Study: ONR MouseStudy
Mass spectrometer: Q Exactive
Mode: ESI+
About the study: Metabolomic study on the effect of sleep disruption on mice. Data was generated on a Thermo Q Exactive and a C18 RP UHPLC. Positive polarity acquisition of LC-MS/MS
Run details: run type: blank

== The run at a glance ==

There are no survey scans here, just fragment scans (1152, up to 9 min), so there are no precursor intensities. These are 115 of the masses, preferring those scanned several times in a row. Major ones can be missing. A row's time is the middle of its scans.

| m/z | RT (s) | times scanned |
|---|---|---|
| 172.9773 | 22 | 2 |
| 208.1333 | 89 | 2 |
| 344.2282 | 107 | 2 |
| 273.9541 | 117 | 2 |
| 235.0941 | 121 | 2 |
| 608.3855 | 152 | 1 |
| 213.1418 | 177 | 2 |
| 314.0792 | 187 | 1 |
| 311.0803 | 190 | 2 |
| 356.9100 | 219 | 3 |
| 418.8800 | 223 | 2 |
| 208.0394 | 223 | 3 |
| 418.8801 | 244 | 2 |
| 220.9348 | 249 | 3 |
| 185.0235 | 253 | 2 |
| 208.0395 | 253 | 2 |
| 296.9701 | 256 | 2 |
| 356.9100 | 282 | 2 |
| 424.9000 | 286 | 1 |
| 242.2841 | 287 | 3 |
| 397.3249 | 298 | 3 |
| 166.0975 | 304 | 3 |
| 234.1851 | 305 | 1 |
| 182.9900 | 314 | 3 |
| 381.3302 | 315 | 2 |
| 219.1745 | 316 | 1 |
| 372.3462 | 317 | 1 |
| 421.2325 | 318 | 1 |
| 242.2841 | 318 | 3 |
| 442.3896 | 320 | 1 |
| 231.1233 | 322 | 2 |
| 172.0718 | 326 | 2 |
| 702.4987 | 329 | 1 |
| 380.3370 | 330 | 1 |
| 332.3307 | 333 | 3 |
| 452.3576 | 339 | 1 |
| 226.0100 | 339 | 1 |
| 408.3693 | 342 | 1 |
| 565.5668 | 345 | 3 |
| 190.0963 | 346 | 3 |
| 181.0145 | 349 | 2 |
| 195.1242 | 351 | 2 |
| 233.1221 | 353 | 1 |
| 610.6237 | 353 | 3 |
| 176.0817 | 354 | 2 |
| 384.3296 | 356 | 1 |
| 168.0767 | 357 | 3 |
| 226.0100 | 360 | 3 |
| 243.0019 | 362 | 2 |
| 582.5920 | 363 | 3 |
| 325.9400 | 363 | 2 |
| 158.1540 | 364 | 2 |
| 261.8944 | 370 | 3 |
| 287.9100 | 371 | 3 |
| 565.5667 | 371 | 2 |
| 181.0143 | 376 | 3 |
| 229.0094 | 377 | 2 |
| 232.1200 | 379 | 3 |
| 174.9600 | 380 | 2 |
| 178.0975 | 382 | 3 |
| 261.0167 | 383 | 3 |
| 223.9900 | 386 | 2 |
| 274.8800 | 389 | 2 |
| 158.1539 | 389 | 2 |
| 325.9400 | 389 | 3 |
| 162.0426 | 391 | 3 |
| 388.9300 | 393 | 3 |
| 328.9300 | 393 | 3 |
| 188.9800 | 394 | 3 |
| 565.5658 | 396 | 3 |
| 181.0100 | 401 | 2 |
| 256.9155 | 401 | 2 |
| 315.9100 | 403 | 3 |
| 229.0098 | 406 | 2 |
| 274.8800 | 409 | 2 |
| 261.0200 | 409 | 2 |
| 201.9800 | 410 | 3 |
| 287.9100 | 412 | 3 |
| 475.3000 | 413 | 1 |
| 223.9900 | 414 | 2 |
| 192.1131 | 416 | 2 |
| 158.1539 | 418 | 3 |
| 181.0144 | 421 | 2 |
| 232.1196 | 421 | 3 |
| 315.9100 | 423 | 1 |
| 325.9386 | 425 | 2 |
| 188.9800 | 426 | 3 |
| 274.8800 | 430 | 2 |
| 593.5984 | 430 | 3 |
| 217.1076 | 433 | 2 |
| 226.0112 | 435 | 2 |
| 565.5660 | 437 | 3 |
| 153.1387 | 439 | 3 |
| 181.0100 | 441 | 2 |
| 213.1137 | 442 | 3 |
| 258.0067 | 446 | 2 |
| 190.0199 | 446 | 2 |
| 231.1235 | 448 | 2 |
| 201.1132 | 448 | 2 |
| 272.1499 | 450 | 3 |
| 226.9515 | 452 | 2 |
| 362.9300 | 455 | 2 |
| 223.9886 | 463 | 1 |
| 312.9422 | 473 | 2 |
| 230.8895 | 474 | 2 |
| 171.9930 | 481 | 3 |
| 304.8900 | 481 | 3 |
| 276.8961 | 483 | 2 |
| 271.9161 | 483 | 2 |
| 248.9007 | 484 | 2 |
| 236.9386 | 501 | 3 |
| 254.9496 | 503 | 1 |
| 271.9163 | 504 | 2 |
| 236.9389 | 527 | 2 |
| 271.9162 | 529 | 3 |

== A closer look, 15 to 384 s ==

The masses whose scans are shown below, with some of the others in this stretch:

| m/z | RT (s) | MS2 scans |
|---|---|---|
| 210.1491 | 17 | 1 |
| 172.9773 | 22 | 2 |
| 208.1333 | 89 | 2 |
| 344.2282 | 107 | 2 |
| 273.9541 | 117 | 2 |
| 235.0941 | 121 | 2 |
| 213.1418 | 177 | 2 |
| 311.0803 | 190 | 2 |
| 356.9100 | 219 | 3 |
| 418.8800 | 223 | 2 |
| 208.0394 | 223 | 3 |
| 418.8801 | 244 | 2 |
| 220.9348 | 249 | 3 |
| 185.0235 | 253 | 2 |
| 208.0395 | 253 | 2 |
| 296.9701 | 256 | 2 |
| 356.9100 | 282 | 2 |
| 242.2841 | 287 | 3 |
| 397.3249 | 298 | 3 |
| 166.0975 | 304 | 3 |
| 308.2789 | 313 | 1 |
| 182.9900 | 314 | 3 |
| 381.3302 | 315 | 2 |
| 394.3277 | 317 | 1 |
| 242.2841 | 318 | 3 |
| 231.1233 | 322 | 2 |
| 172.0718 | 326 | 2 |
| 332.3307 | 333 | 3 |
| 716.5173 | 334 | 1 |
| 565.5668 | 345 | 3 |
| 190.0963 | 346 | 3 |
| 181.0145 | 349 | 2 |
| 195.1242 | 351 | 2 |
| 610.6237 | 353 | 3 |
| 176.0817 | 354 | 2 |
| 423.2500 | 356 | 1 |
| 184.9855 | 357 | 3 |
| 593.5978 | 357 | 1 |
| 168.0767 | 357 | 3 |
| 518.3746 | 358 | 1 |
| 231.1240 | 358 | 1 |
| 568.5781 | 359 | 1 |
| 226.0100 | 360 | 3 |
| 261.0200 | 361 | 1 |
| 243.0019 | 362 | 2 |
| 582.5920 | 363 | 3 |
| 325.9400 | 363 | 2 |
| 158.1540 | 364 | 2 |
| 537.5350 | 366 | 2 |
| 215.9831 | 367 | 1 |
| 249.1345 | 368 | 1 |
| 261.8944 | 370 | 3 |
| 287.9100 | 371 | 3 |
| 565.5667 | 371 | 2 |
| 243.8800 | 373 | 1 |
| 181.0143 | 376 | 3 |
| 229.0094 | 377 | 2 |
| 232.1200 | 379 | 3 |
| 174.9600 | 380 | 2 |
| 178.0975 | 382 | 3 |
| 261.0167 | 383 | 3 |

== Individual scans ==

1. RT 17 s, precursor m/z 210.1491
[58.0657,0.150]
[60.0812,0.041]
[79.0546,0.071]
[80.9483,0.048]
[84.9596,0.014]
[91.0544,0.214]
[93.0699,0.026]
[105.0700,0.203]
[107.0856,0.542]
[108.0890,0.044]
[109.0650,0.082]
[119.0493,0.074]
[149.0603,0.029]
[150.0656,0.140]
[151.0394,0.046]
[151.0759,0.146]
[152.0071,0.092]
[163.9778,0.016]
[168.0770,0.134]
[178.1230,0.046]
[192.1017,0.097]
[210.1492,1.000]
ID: Ion formula C12H20NO2+; adduct and structure open.
Peaks:
  58.0657: C3H8N+
  60.0812: C3H10N+
  79.0546: C6H7+
  91.0544: C7H7+
  93.0699: C7H9+
  105.0700: C8H9+
  107.0856: C8H11+
  109.0650: C7H9O+
  151.0759: C9H11O2+
  178.1230: C11H16NO+
  210.1492: precursor

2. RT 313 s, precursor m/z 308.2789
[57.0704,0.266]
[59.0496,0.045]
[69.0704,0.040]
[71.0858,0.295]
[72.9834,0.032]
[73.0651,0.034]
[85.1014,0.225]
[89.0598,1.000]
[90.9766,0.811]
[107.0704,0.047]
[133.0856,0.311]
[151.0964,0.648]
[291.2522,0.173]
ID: Likely formula C16H34O4 ([M+NH4]+, ion C16H38NO4+). Likely class: Organooxygen compounds.
Candidates for C16H34O4 [M+NH4]+, with the chance of each:
  2-[2-(2-decoxyethoxy)ethoxy]ethanol, CCCCCCCCCCOCCOCCOCCO 0.49
  2-[2-[2-(8-methylnonoxy)ethoxy]ethoxy]ethanol, CC(C)CCCCCCCOCCOCCOCCO 0.14
  2-[2-[2-(3-methylnonoxy)ethoxy]ethoxy]ethanol, CCCCCCC(C)CCOCCOCCOCCO 0.06
  2-[2-[2-(7-methylnonoxy)ethoxy]ethoxy]ethanol, CCC(C)CCCCCCOCCOCCOCCO 0.04
  other 0.27
Peaks:
  57.0704: C4H9+
  59.0496: C3H7O+
  71.0858: C5H11+
  85.1014: C6H13+
  107.0704: C4H11O3+
  151.0964: C6H15O4+
  291.2522: C16H35O4+

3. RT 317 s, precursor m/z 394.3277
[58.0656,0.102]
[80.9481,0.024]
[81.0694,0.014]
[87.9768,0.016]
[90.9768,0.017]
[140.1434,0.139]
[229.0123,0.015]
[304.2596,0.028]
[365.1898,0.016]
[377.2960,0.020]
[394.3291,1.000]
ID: Ion formula C22H45NNaO3+; adduct and structure open. This ion alone may not settle the call.
Peaks:
  58.0656: C3H8N+
  81.0694: C6H9+
  140.1434: C9H18N+
  304.2596: C18H35NNaO+
  394.3291: precursor

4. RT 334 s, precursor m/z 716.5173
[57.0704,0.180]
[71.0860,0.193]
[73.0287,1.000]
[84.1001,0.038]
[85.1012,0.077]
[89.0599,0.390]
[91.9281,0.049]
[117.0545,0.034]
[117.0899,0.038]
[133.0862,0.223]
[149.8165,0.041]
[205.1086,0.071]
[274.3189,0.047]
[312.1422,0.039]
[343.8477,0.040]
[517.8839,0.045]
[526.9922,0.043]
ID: Likely formula C35H70O13 ([M+NH4]+, ion C35H74NO13+).
Candidates for C35H70O13 [M+NH4]+, with the chance of each:
  CCCCCCCCOCCOCCOCCOCCOCCOCCOCCOCCOCCOCCOCCC(=O)OC(C)(C)C 0.08
  CCCCCCCCCCCCOCCOCCOCCOCCOCCOCCOCCOCCOCCOCCOCCC(=O)O 0.03
  other 0.89
Peaks:
  57.0704: C4H9+
  71.0860: C5H11+
  73.0287: C3H5O2+
  85.1012: C6H13+
  89.0599: C4H9O2+
  133.0862: C6H13O3+
  205.1086: C9H17O5+

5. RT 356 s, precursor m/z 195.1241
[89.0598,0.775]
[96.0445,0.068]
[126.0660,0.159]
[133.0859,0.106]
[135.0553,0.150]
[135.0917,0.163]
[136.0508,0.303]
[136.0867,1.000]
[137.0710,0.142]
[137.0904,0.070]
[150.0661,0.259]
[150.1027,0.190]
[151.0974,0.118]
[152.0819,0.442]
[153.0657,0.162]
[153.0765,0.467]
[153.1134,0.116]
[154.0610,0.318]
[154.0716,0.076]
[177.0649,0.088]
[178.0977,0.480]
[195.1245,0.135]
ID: Ion formula probably C9H15N4O+. This ion alone may not settle the call.
Peaks:
  96.0445: C5H6NO+
  126.0660: C5H8N3O+
  135.0553: C7H7N2O+
  135.0917: C8H11N2+
  136.0508: C6H6N3O+
  136.0867: C7H10N3+
  137.0710: C7H9N2O+
  150.0661: C7H8N3O+
  150.1027: C8H12N3+
  151.0974: C7H11N4+
  152.0819: C7H10N3O+
  153.0765: C6H9N4O+
  153.1134: C7H13N4+
  178.0977: C9H12N3O+
  195.1245: precursor

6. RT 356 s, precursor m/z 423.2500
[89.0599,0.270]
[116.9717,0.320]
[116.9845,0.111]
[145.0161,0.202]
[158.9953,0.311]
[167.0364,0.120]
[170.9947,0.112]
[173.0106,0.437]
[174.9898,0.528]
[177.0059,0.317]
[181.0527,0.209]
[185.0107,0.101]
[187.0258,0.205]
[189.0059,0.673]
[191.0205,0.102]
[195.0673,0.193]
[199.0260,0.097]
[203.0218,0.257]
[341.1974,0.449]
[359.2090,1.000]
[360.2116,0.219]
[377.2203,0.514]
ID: Not annotated.

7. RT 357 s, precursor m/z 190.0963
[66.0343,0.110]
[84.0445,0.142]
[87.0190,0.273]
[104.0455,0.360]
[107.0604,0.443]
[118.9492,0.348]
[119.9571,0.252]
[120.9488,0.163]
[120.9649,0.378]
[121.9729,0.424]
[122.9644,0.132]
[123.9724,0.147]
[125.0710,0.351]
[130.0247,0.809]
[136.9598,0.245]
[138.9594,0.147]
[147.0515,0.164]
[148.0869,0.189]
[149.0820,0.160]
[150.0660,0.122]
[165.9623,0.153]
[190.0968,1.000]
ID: Ion formula probably C10H12N3O+. This spectrum alone may not be enough to confirm it. Some main peaks are unassigned, so the spectrum may be mixed.

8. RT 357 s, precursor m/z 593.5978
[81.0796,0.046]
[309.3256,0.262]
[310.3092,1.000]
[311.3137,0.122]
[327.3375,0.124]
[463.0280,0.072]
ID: [M+H]+ of C38H76N2O2; probably CCCCCCCCCCCCCCCCCC(=O)NCCNC(=O)CCCCCCCCCCCCCCCCC or a near isomer. Likely class: Fatty Acyls.
Peaks:
  309.3256: C20H41N2+
  310.3092: C20H40NO+
  327.3375: C20H43N2O+

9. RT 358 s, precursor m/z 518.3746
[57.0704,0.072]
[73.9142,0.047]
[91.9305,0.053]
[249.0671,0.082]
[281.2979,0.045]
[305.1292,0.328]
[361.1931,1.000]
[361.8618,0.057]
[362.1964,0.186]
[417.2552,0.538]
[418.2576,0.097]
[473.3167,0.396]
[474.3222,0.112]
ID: Losses from the precursor: C2H7N to 473.3167.

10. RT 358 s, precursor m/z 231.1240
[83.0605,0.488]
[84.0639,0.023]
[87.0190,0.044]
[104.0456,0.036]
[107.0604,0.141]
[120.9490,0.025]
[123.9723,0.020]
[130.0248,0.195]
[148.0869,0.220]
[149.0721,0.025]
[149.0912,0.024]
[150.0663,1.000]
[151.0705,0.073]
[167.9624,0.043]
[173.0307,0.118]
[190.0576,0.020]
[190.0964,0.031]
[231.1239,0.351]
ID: Ion formula probably C12H15N4O+. This ion alone may not settle the call.
Peaks:
  83.0605: C4H7N2+
  107.0604: C6H7N2+
  148.0869: C8H10N3+
  150.0663: C7H8N3O+
  231.1239: precursor

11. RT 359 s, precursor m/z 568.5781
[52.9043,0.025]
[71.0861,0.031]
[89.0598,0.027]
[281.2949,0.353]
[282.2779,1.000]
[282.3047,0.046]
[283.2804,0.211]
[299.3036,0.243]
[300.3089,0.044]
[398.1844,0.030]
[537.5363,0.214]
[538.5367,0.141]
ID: Tentatively N-[2-(hexadecanoylamino)ethyl]heptadecanamide, CCCCCCCCCCCCCCCCC(=O)NCCNC(=O)CCCCCCCCCCCCCCC or a related isomer (C35H70N2O2, [M+NH4]+).
Peaks:
  281.2949: C18H37N2+
  282.2779: C18H36NO+
  537.5363: C34H69N2O2+

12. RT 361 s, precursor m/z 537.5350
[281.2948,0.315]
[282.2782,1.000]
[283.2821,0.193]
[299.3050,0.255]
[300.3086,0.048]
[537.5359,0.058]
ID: Tentatively N-[2-(hexadecanoylamino)ethyl]hexadecanamide, CCCCCCCCCCCCCCCC(=O)NCCNC(=O)CCCCCCCCCCCCCCC or a related isomer (C34H68N2O2, [M+H]+). Likely class: Fatty Acyls.
Peaks:
  281.2948: C18H37N2+
  282.2782: C18H36NO+
  299.3050: C18H39N2O+
  537.5359: precursor

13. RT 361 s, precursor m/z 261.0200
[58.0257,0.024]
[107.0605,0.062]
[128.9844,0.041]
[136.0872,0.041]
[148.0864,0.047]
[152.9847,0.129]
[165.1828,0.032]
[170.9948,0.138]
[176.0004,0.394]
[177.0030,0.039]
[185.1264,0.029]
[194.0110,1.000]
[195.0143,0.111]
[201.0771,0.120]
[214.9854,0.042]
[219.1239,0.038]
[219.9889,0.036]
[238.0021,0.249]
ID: Candidate ion formulas, none certain: C8H10ClN4O2S+, score 0.38.

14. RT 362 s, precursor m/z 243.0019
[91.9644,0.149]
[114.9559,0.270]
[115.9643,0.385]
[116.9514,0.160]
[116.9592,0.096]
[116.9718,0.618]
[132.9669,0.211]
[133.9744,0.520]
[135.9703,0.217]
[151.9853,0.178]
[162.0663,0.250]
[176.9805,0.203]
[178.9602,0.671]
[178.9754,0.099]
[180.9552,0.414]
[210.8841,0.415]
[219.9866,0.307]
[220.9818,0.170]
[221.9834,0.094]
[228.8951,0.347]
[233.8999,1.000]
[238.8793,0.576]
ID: Likely inorganic or metal-containing ion.

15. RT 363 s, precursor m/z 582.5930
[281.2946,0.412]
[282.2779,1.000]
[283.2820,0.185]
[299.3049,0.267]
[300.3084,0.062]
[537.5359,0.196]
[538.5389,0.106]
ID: [M+NH4]+ of C36H72N2O2; probably N-[2-(hexadecanoylamino)ethyl]octadecanamide, CCCCCCCCCCCCCCCCCC(=O)NCCNC(=O)CCCCCCCCCCCCCCC or a near isomer.
Peaks:
  281.2946: C18H37N2+
  282.2779: C18H36NO+
  299.3049: C18H39N2O+
  537.5359: C34H69N2O2+

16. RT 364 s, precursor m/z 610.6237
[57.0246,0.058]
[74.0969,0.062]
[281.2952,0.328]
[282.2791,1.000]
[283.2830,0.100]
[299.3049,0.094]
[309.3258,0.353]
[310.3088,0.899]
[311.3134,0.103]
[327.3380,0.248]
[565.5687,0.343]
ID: Appears at about the same time as scan 8, and together they fit one molecule, C38H76N2O2, as [M+H]+ there and [M+NH4]+ here. That would make the ion C38H80N3O2+.
Peaks:
  74.0969: C4H12N+
  281.2952: C18H37N2+
  282.2791: C18H36NO+
  299.3049: C18H39N2O+
  309.3258: C20H41N2+
  310.3088: C20H40NO+
  327.3380: C20H43N2O+
  565.5687: C36H73N2O2+

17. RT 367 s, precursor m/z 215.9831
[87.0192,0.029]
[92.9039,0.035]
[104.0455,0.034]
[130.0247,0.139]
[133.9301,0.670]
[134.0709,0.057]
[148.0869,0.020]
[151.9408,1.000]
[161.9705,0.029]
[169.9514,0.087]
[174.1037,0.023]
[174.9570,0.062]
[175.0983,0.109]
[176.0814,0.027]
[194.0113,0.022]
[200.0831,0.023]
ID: Likely inorganic or metal-containing ion.

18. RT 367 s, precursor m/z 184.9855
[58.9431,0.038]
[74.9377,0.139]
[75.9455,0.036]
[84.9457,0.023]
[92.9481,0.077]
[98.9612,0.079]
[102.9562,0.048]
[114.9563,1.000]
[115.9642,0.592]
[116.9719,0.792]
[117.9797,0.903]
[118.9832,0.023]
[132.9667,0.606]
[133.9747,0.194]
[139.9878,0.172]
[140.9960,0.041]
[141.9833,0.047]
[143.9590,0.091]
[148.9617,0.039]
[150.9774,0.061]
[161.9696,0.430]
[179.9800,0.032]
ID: Likely inorganic or metal-containing ion.

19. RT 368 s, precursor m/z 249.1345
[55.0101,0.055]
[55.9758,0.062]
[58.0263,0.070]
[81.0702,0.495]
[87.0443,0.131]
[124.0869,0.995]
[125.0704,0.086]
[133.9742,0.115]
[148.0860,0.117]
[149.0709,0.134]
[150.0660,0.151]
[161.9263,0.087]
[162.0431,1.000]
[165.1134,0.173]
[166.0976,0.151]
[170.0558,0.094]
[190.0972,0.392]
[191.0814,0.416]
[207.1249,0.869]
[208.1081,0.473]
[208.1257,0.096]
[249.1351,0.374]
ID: Losses from the precursor: C2H2O to 207.1249. Candidate ion formulas, none certain: C12H17N4O2+, score 0.53. Assuming C12H17N4O2+: peaks explained: 208.1081 C10H14N3O2+, 207.1249 C10H15N4O+, 191.0814 C10H11N2O2+, 190.0972 C10H12N3O+, 166.0976 C8H12N3O+, 165.1134 C8H13N4+, 150.0660 C7H8N3O+, 149.0709 C8H9N2O+, 148.0860 C8H10N3+, 125.0704 C6H9N2O+, 124.0869 C6H10N3+, 87.0443 C4H7O2+, 81.0702 C6H9+.

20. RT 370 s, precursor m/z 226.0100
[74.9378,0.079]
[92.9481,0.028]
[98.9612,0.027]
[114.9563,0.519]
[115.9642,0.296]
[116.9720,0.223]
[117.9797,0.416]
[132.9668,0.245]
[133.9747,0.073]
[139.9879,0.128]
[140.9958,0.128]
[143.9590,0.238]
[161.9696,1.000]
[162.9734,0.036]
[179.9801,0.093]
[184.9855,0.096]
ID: Likely inorganic or metal-containing ion.

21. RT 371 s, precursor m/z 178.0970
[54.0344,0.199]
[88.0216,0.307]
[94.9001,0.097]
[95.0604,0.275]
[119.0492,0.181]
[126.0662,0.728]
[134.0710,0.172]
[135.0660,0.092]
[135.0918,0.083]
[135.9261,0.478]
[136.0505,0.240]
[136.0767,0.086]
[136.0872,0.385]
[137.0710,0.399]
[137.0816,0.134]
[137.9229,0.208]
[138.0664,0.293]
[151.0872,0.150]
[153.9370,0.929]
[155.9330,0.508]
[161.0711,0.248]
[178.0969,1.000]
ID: Ion formula C9H12N3O+; adduct and structure open.
Peaks:
  54.0344: C3H4N+
  95.0604: C5H7N2+
  119.0492: C8H7O+
  126.0662: C5H8N3O+
  134.0710: C7H8N3+
  135.0918: C8H11N2+
  136.0505: C6H6N3O+
  136.0767: C8H10NO+
  136.0872: C7H10N3+
  137.0710: C7H9N2O+
  138.0664: C6H8N3O+
  151.0872: C8H11N2O+
  161.0711: C9H9N2O+
  178.0969: precursor

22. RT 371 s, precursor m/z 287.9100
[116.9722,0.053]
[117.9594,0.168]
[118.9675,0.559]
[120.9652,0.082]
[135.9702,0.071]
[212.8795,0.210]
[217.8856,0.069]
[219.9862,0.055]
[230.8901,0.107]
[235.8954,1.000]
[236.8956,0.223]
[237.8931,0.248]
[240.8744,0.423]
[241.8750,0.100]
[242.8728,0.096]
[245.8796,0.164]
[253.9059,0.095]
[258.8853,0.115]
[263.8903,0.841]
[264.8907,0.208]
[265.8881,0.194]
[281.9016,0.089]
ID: Likely inorganic or metal-containing ion.

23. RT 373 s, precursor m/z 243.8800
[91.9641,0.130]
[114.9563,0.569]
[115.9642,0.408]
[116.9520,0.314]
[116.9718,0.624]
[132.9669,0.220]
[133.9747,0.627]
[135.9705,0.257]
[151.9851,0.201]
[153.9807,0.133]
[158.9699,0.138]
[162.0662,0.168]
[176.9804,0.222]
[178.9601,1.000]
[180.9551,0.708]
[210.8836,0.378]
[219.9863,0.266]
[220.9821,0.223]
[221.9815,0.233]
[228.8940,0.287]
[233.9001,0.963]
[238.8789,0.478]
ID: Likely inorganic or metal-containing ion.

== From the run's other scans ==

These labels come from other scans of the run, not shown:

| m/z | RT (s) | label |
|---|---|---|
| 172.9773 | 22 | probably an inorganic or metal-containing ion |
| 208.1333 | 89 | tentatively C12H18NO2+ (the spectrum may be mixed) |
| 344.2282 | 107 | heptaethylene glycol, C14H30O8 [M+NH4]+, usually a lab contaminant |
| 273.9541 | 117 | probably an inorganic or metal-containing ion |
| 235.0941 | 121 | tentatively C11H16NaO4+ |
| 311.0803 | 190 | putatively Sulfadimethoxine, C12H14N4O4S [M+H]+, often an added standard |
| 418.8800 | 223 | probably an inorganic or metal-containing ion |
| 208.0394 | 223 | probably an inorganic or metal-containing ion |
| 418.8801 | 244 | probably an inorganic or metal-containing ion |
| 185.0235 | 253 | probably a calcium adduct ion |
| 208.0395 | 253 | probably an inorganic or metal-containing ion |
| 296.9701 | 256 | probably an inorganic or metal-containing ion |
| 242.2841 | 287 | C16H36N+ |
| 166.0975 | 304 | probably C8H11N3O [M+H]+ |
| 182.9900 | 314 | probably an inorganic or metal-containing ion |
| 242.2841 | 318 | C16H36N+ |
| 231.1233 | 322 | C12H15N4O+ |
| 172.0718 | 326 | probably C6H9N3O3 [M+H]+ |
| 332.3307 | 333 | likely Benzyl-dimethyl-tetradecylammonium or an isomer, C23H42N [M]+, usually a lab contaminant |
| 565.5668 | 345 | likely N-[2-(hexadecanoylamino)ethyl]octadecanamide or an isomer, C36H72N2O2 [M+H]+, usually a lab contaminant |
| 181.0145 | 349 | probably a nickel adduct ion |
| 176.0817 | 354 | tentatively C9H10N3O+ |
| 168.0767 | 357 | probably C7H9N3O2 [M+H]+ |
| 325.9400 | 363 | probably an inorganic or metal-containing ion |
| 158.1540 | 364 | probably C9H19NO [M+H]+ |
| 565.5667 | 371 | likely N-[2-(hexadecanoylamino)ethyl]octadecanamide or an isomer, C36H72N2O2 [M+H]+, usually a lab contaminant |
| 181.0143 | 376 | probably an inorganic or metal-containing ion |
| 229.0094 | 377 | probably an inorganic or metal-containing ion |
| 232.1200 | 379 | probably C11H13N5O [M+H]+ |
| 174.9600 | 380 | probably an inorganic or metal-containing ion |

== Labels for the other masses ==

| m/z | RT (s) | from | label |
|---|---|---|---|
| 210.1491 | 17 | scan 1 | C12H20NO2+ |
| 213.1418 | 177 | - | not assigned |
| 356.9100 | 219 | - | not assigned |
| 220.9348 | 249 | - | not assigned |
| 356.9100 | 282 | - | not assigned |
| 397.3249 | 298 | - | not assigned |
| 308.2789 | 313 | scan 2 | probably C16H34O4 [M+NH4]+ |
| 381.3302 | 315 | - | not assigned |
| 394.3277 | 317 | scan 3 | probably C22H45NNaO3+ |
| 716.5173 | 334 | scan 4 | probably C35H70O13 [M+NH4]+ |
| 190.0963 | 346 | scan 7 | tentatively C10H12N3O+ (the spectrum may be mixed) |
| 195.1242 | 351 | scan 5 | tentatively C9H15N4O+ |
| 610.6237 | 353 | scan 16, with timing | probably [M+NH4]+ of the molecule that gives 593.5978 (C38H76N2O2), usually a lab contaminant |
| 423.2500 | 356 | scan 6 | not assigned |
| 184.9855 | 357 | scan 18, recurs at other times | probably an inorganic or metal-containing ion (perhaps background, or a peak's tail) |
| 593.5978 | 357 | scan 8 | likely CCCCCCCCCCCCCCCCCC(=O)NCCNC(=O)CCCCCCCCCCCCCCCCC or an isomer, C38H76N2O2 [M+H]+, usually a lab contaminant |
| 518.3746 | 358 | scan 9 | not assigned |
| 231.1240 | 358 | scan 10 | tentatively C12H15N4O+ |
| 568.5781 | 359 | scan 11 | tentatively N-[2-(hexadecanoylamino)ethyl]heptadecanamide or an isomer, C35H70N2O2 [M+NH4]+, usually a lab contaminant |
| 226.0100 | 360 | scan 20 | probably an inorganic or metal-containing ion |
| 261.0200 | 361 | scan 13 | not assigned |
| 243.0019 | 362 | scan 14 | probably an inorganic or metal-containing ion |
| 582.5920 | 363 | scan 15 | likely N-[2-(hexadecanoylamino)ethyl]octadecanamide or an isomer, C36H72N2O2 [M+NH4]+, usually a lab contaminant |
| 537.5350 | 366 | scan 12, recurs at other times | tentatively N-[2-(hexadecanoylamino)ethyl]hexadecanamide or an isomer, C34H68N2O2 [M+H]+, usually a lab contaminant (perhaps background, or a peak's tail) |
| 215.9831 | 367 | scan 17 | probably an inorganic or metal-containing ion |
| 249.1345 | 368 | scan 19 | not assigned |
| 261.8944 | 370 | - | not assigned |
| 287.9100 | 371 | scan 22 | probably an inorganic or metal-containing ion |
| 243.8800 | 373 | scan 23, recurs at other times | probably an inorganic or metal-containing ion (perhaps background, or a peak's tail) |
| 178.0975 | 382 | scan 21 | C9H12N3O+ |
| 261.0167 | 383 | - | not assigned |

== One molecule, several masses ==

- At 357 s, 2 masses probably come from one molecule, likely CCCCCCCCCCCCCCCCCC(=O)NCCNC(=O)CCCCCCCCCCCCCCCCC or an isomer (C38H76N2O2), usually a lab contaminant: 593.5978 [M+H]+ and 610.6237 [M+NH4]+.